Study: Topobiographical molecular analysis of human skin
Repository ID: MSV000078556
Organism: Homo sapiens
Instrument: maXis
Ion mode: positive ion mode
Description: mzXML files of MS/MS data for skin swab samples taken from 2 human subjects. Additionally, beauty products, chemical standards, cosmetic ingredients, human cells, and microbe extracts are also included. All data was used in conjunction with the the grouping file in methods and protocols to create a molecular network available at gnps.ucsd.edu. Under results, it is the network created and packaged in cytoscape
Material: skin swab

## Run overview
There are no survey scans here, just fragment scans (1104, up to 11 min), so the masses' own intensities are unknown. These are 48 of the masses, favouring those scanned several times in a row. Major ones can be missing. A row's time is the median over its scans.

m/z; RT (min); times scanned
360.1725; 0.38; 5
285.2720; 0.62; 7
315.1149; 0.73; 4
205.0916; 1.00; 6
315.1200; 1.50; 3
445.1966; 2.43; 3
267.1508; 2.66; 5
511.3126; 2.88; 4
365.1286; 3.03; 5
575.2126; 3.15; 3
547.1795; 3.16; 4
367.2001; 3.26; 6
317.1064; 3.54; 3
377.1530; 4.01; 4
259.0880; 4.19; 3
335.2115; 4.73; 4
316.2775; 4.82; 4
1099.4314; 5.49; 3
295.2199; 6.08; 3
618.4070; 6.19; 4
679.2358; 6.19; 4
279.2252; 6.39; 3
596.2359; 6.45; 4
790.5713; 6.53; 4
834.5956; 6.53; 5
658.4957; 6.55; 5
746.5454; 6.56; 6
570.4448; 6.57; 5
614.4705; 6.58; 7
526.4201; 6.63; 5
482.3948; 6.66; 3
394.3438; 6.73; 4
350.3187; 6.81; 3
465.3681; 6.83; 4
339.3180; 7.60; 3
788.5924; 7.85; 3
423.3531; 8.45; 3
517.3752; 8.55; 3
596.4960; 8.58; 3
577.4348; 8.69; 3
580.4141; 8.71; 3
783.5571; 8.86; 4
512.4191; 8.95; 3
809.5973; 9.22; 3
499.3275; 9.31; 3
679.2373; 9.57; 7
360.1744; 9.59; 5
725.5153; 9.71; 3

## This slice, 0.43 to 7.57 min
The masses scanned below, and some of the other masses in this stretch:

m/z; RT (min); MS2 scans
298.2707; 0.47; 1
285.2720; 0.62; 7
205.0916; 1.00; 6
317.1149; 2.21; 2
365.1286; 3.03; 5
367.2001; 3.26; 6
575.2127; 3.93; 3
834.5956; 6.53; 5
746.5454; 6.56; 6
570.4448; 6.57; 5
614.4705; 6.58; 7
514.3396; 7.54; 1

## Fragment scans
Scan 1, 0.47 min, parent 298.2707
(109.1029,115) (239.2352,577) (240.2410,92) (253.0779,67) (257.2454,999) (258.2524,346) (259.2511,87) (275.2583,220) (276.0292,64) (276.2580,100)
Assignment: Ion formula probably C18H36NO2+. This scan alone may not settle the call.
Fragment ions: 239.2352: C16H31O+ | 257.2454: C16H33O2+

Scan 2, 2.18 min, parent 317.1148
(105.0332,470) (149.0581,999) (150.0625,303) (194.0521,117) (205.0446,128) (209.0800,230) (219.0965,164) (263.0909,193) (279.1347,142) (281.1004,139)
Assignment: Ion formula probably C15H22ClO5+. The call may need more than this one scan.
Fragment ions: 105.0332: C7H5O+ | 149.0581: C9H9O2+ | 209.0800: C11H13O4+

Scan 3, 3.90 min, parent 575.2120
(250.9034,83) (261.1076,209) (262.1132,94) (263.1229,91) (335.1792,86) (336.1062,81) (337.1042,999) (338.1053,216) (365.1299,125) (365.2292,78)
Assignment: Ion formula probably C27H36NaO12+. The call may need more than this one scan.
Ranked candidates for C27H36O12 [M+Na]+: 0.14 Lyoniside, COc1cc(C2c3c(cc(OC)c(O)c3OC)CC(CO)C2COC2OCC(O)C(O)C2O)cc(OC)c1O | 0.03 COc1cc(C2c3c(cc(OC)c(OC4OCC(O)C(O)C4O)c3OC)CC(CO)C2CO)cc(OC)c1O | 0.83 something else
Fragment ions: 263.1229: C13H20NaO4+ | 337.1042: C18H18NaO5+ | 365.1299: C20H22NaO5+

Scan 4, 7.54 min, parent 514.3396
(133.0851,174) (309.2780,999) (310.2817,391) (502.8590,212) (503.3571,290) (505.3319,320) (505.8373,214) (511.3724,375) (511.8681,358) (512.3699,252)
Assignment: Ion formula probably C24H52NO8S+. Another ion of the same compound would help confirm this.

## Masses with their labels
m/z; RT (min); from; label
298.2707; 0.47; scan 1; tentatively C18H36NO2+
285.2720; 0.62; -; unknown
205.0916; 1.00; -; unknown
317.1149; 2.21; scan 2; tentatively C15H22ClO5+
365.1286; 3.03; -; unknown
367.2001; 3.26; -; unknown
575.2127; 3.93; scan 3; tentatively C27H36NaO12+
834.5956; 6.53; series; probably an ethoxylated polymer, in a series with steps of C2H4O
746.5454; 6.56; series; probably an ethoxylated polymer, in a series with steps of C2H4O
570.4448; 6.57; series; probably an ethoxylated polymer, in a series with steps of C2H4O
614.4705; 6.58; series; probably an ethoxylated polymer, in a series with steps of C2H4O
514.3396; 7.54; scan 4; tentatively C24H52NO8S+